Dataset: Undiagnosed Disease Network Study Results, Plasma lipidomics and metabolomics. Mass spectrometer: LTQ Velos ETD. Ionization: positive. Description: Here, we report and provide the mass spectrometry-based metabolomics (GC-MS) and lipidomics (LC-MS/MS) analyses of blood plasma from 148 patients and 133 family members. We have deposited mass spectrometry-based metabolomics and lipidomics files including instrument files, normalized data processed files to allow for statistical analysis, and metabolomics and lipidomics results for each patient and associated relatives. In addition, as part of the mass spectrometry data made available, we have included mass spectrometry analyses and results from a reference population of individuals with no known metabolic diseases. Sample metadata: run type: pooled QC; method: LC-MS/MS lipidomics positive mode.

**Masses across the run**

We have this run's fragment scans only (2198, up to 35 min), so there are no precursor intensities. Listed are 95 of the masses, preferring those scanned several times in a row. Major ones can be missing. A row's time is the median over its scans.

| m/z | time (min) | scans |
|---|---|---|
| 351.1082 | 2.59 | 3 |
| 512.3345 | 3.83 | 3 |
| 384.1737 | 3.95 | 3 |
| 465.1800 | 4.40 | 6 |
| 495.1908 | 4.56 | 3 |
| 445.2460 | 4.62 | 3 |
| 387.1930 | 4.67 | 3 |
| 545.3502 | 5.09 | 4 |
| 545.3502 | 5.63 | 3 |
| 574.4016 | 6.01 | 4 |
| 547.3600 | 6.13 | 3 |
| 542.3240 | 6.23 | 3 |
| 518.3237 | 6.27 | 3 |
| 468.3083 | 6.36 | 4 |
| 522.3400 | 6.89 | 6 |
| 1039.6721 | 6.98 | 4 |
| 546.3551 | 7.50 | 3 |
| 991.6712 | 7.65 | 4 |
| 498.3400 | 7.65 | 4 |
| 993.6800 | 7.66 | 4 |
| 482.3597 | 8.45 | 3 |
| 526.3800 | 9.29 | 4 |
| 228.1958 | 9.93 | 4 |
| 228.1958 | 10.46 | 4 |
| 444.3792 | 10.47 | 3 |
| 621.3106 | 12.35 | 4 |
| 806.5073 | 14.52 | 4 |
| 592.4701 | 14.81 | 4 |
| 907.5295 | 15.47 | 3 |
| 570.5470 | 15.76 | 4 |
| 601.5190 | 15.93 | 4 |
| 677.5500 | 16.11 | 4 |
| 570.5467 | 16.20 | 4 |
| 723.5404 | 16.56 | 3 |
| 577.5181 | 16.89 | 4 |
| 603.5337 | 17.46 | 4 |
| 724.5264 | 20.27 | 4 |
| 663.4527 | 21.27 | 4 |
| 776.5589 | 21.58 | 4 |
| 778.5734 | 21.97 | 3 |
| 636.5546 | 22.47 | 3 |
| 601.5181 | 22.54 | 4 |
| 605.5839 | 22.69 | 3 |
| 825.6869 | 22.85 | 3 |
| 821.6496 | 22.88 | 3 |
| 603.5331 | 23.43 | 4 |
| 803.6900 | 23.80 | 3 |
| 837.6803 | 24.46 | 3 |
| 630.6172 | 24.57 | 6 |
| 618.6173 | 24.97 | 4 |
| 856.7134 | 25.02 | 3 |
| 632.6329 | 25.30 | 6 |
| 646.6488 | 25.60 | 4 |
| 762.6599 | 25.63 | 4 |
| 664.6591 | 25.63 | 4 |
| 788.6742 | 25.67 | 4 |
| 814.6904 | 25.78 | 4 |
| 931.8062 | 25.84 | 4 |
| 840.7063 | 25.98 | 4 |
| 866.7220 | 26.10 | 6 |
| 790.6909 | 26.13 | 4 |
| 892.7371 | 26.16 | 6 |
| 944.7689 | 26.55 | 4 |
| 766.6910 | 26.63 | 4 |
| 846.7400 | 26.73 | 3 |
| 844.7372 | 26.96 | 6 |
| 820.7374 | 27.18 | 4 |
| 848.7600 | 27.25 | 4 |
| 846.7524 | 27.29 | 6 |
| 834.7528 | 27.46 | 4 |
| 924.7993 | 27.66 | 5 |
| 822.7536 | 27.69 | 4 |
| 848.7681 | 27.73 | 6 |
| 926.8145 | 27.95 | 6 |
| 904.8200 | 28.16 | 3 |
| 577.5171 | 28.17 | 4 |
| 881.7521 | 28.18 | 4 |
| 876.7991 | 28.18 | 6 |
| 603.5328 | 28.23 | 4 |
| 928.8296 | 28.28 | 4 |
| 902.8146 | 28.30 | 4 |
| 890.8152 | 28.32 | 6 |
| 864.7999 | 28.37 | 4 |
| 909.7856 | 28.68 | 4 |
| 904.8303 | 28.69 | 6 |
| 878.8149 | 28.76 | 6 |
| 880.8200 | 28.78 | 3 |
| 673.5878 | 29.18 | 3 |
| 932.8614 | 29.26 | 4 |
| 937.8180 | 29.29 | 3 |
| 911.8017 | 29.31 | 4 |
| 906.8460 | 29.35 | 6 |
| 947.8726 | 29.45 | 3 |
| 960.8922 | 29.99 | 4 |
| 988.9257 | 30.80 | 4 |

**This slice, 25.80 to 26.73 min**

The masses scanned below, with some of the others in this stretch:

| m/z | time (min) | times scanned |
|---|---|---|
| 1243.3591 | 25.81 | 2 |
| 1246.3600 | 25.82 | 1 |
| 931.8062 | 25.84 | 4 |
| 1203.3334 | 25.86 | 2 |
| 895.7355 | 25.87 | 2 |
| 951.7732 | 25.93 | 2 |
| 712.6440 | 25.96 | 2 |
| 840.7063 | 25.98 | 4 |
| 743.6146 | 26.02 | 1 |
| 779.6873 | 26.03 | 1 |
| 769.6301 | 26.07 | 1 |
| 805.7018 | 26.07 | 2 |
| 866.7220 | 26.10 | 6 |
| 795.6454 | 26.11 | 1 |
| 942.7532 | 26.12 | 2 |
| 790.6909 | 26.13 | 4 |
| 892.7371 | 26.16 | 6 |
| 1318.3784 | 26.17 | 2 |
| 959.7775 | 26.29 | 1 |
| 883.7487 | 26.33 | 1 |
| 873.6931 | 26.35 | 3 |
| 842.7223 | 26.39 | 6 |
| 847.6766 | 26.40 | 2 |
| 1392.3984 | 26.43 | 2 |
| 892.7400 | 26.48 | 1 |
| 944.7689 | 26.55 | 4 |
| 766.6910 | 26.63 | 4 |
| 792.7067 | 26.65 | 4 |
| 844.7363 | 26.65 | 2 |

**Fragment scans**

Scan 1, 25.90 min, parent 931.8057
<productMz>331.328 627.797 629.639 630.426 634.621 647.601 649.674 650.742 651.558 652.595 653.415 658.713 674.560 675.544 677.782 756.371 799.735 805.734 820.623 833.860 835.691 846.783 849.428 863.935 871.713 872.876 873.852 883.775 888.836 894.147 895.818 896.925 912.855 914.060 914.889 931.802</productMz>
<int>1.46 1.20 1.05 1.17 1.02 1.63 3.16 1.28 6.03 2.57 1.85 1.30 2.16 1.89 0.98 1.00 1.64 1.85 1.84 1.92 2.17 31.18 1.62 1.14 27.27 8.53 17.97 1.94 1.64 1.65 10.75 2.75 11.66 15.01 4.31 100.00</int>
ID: Tentative composition C57H107N2O7+. This ion alone may not settle the call.

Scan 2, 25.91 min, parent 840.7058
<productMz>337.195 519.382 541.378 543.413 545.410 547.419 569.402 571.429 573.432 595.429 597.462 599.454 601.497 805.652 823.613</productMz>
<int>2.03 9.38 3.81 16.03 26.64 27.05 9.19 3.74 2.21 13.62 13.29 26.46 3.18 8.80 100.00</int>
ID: Tentative composition C53H94NO6+. A better scan would help confirm this. Much of the strong signal is not assigned to this ion.

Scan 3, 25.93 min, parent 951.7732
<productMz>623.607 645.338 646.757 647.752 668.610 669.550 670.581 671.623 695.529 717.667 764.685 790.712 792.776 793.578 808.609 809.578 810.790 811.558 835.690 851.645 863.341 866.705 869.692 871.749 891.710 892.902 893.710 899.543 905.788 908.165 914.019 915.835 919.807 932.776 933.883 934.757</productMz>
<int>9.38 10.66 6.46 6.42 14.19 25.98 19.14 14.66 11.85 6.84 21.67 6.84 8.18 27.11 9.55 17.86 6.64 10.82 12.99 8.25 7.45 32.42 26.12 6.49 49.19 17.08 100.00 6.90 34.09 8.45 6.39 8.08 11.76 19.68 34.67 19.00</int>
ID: Tentative composition C59H103N2O7+. This ion alone may not settle the call.
Peaks:
- 893.710: C56H95NO7+•
- 891.710: C57H95O7+ (C2H8N2 lost)
- 871.749: C54H99N2O6+ (C5H4O lost)
- 869.692: C57H91NO5+•
- 866.705: C58H92NO4+
- 835.690: C53H91N2O5+ (C6H12O2 lost)
- 808.609: C50H82NO7+ (C9H21N lost)
- 717.667: C49H85N2O+
- 671.623: C47H79N2+
- 670.581: C46H74N2O+•
- 623.607: C39H79N2O3+

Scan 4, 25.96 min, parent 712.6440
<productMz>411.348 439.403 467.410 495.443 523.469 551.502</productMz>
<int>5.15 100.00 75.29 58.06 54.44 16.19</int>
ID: Ion formula C43H86NO6+; adduct and structure open. Likely class: Glycerolipids.
Peaks:
- 551.502: C35H67O4+ (C8H19NO2 lost)
- 495.443: C31H59O4+
- 467.410: C29H55O4+
- 411.348: C25H47O4+

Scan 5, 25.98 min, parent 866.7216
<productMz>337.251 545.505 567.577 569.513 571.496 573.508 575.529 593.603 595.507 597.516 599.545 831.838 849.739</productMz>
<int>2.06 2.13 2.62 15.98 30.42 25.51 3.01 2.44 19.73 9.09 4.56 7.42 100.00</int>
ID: Ion formula C55H96NO6+; adduct and structure open. A better scan would help confirm this. Much of the strong signal is not assigned to this ion.

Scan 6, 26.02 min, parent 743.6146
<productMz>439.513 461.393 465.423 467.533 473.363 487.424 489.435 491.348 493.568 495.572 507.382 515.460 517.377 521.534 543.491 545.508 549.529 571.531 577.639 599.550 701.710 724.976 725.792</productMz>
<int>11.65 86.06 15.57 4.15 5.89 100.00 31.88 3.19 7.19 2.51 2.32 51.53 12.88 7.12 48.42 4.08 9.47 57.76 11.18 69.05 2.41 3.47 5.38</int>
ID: Tentative composition C45H84NaO6+. A better scan would help confirm this.

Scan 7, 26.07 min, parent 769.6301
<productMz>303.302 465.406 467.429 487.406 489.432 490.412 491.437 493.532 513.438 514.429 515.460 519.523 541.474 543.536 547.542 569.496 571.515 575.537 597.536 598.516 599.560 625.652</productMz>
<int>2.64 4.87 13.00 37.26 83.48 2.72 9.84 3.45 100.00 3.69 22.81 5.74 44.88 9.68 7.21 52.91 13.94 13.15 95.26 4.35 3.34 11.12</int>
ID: Tentative composition C47H86NaO6+. A better scan would help confirm this.

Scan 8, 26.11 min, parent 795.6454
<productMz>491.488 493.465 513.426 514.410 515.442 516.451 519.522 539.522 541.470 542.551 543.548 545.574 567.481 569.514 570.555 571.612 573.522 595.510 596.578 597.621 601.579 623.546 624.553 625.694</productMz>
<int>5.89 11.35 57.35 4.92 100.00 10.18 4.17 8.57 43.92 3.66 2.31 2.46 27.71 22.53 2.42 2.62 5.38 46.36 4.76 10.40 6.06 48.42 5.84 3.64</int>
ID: Likely formula C49H88O6 ([M+Na]+, ion C49H88NaO6+). A better scan would help confirm this.
Peaks:
- 601.579: C37H77O5+ (C12H11NaO lost)
- 597.621: C39H81O3+ (C10H7NaO3 lost)
- 595.510: C40H67O3+
- 569.514: C35H69O5+
- 515.442: C32H60NaO3+
- 513.426: C32H58NaO3+

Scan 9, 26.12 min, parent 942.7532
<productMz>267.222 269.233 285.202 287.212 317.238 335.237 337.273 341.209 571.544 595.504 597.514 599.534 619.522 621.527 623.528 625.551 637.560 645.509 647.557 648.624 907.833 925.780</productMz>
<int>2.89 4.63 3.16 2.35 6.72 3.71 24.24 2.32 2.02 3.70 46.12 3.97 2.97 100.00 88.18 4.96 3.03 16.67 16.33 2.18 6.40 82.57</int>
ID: Tentative composition C61H100NO6+.
Peaks:
- 647.557: C48H71+
- 645.509: C40H69O6+
- 623.528: C41H69NO3+•
- 597.514: C39H67NO3+•
- 337.273: C21H37O3+

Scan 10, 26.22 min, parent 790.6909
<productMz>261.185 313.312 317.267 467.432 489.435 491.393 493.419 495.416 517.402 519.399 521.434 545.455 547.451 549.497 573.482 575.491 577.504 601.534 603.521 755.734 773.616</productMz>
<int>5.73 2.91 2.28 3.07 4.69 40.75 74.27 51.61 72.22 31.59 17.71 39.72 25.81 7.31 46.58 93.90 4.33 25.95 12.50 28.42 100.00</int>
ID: Comes out with scan 8, and together they fit one molecule, C49H88O6, as [M+Na]+ there and [M+NH4]+ here. So this ion is probably C49H92NO6+.

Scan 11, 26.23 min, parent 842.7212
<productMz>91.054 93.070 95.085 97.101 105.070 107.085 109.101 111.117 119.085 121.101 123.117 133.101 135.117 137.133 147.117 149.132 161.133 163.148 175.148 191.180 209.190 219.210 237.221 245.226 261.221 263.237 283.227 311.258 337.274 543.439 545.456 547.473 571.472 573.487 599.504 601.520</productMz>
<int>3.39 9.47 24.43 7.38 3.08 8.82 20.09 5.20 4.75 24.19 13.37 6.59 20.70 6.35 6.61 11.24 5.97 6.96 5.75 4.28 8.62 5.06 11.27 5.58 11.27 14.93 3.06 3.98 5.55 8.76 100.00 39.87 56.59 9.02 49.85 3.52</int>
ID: Level 3: TG 50:5 | C53H92O6 | [M+NH4]+. Sum composition; the individual chains are not resolved.
Peaks:
- 599.504: C39H67O4+
- 573.487: C37H65O4+
- 571.472: C37H63O4+
- 547.473: C35H63O4+
- 545.456: C35H61O4+
- 543.439: C35H59O4+
- 337.274: C21H37O3+
- 263.237: C18H31O+
- 261.221: C18H29O+
- 245.226: C18H29+
- 237.221: C16H29O+
- 219.210: C16H27+
- 209.190: C14H25O+
- 191.180: C14H23+
- 175.148: C13H19+
- 163.148: C12H19+
- 161.133: C12H17+
- 149.132: C11H17+
- 147.117: C11H15+
- 137.133: C10H17+
- 135.117: C10H15+
- 133.101: C10H13+
- 123.117: C9H15+
- 121.101: C9H13+
- 119.085: C9H11+
- 111.117: C8H15+
- 109.101: C8H13+
- 107.085: C8H11+
- 97.101: C7H13+
- 95.085: C7H11+
- 93.070: C7H9+

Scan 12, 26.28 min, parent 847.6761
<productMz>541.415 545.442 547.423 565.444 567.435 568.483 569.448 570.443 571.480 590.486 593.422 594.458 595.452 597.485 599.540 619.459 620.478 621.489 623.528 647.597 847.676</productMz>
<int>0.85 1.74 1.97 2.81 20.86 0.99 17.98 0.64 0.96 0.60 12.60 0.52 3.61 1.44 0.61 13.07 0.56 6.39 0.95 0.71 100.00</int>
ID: Comes out with scan 11, and together they fit one molecule, C53H92O6, as [M+NH4]+ there and [M+Na]+ here. So this ion is probably C53H92NaO6+.

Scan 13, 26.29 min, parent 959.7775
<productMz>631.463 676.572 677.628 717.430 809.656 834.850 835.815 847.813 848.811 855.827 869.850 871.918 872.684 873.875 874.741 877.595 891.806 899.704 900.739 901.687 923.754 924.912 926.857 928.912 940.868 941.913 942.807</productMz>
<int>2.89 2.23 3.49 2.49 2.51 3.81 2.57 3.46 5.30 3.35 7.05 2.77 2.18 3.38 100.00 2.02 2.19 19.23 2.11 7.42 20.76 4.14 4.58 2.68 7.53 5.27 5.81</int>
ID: Tentative composition C54H108N2O9P+.

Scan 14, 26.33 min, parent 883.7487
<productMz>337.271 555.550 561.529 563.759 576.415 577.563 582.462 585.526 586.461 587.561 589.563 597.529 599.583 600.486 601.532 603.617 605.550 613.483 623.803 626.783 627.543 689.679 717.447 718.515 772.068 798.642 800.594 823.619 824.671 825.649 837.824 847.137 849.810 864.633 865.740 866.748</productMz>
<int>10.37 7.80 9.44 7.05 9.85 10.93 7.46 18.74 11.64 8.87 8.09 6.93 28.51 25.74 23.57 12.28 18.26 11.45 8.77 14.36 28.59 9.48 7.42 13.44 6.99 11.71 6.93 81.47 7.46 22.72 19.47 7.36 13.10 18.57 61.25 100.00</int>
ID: Ion formula C55H99N2O6+; adduct and structure open. This ion alone may not settle the call.
Peaks:
- 866.748: C55H98N2O5+•
- 865.740: C55H97N2O5+ (H2O lost)
- 689.679: C46H89O3+ (C9H10N2O3 lost)
- 613.483: C39H65O5+
- 605.550: C39H73O4+
- 603.617: C40H79N2O+
- 601.532: C38H69N2O3+
- 600.486: C37H64N2O4+•
- 587.561: C36H75O5+
- 586.461: C37H62O5+•
- 585.526: C39H69O3+
- 555.550: C39H71O+
- 337.271: C16H37N2O5+

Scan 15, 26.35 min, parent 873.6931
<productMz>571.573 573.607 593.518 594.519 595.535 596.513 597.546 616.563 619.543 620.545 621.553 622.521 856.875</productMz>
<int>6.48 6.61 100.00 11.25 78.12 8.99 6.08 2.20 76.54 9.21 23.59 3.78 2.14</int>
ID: Ion formula C55H94NaO6+; adduct and structure open. A better scan would help confirm this.

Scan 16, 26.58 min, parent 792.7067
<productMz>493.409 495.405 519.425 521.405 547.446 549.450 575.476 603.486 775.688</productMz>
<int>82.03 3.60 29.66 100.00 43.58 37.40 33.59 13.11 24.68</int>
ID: Tentative composition C49H94NO6+.

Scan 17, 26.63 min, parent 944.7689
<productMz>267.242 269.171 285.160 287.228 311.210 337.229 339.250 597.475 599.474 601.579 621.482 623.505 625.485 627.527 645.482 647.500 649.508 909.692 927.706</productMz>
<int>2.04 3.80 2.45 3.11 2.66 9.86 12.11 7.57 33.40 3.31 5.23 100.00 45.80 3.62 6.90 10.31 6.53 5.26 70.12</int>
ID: Ion formula C61H102NO6+; adduct and structure open. Likely class: Glycerolipids.
Peaks:
- 623.505: C41H67O4+

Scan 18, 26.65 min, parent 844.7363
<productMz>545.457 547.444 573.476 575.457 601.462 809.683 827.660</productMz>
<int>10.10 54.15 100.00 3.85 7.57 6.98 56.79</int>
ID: Tentative composition C53H98NO6+. A better scan would help confirm this. Much of the strong signal is not assigned to this ion.

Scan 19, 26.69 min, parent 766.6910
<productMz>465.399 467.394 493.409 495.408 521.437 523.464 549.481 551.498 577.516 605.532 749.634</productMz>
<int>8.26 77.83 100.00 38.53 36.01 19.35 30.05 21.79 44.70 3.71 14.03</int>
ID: Ion formula C47H92NO6+; adduct and structure open.

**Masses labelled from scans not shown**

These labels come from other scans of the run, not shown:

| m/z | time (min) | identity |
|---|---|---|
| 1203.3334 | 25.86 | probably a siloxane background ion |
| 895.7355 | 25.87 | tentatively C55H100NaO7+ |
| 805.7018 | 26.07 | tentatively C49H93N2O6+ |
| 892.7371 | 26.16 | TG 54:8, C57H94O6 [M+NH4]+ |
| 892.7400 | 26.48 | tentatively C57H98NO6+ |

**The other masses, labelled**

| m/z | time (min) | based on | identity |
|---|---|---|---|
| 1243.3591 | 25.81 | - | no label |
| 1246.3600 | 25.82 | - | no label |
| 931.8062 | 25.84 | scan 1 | tentatively C57H107N2O7+ |
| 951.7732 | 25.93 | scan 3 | tentatively C59H103N2O7+ |
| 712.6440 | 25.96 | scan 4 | C43H86NO6+ |
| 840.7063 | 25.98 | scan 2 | tentatively C53H94NO6+ (the spectrum may be mixed) |
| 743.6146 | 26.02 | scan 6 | tentatively C45H84NaO6+ |
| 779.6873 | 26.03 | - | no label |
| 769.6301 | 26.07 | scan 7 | tentatively C47H86NaO6+ |
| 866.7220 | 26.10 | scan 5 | probably C55H96NO6+ (the spectrum may be mixed) |
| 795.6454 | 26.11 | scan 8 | probably C49H88O6 [M+Na]+ |
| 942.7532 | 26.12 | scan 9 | tentatively C61H100NO6+ |
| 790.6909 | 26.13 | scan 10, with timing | probably [M+NH4]+ of the molecule that gives 795.6454 (C49H88O6) |
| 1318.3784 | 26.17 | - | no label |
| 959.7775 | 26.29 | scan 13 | tentatively C54H108N2O9P+ |
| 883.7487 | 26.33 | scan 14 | probably C55H99N2O6+ |
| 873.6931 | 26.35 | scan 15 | probably C55H94NaO6+ |
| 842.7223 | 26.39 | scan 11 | TG 50:5, C53H92O6 [M+NH4]+ |
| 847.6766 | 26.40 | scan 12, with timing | probably [M+Na]+ of the molecule that gives 842.7223 (TG 50:5) |
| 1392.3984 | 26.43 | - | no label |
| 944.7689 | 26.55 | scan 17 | C61H102NO6+ |
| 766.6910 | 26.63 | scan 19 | probably C47H92NO6+ |
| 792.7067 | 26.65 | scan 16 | tentatively C49H94NO6+ |
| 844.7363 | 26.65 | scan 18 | tentatively C53H98NO6+ (the spectrum may be mixed) |

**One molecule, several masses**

- At 26.11 min, 2 masses probably come from one molecule, C49H88O6: 795.6454 [M+Na]+ and 790.6909 [M+NH4]+.
- At 26.39 min, 2 masses probably come from one molecule, TG 50:5 (C53H92O6): 842.7223 [M+NH4]+ and 847.6766 [M+Na]+.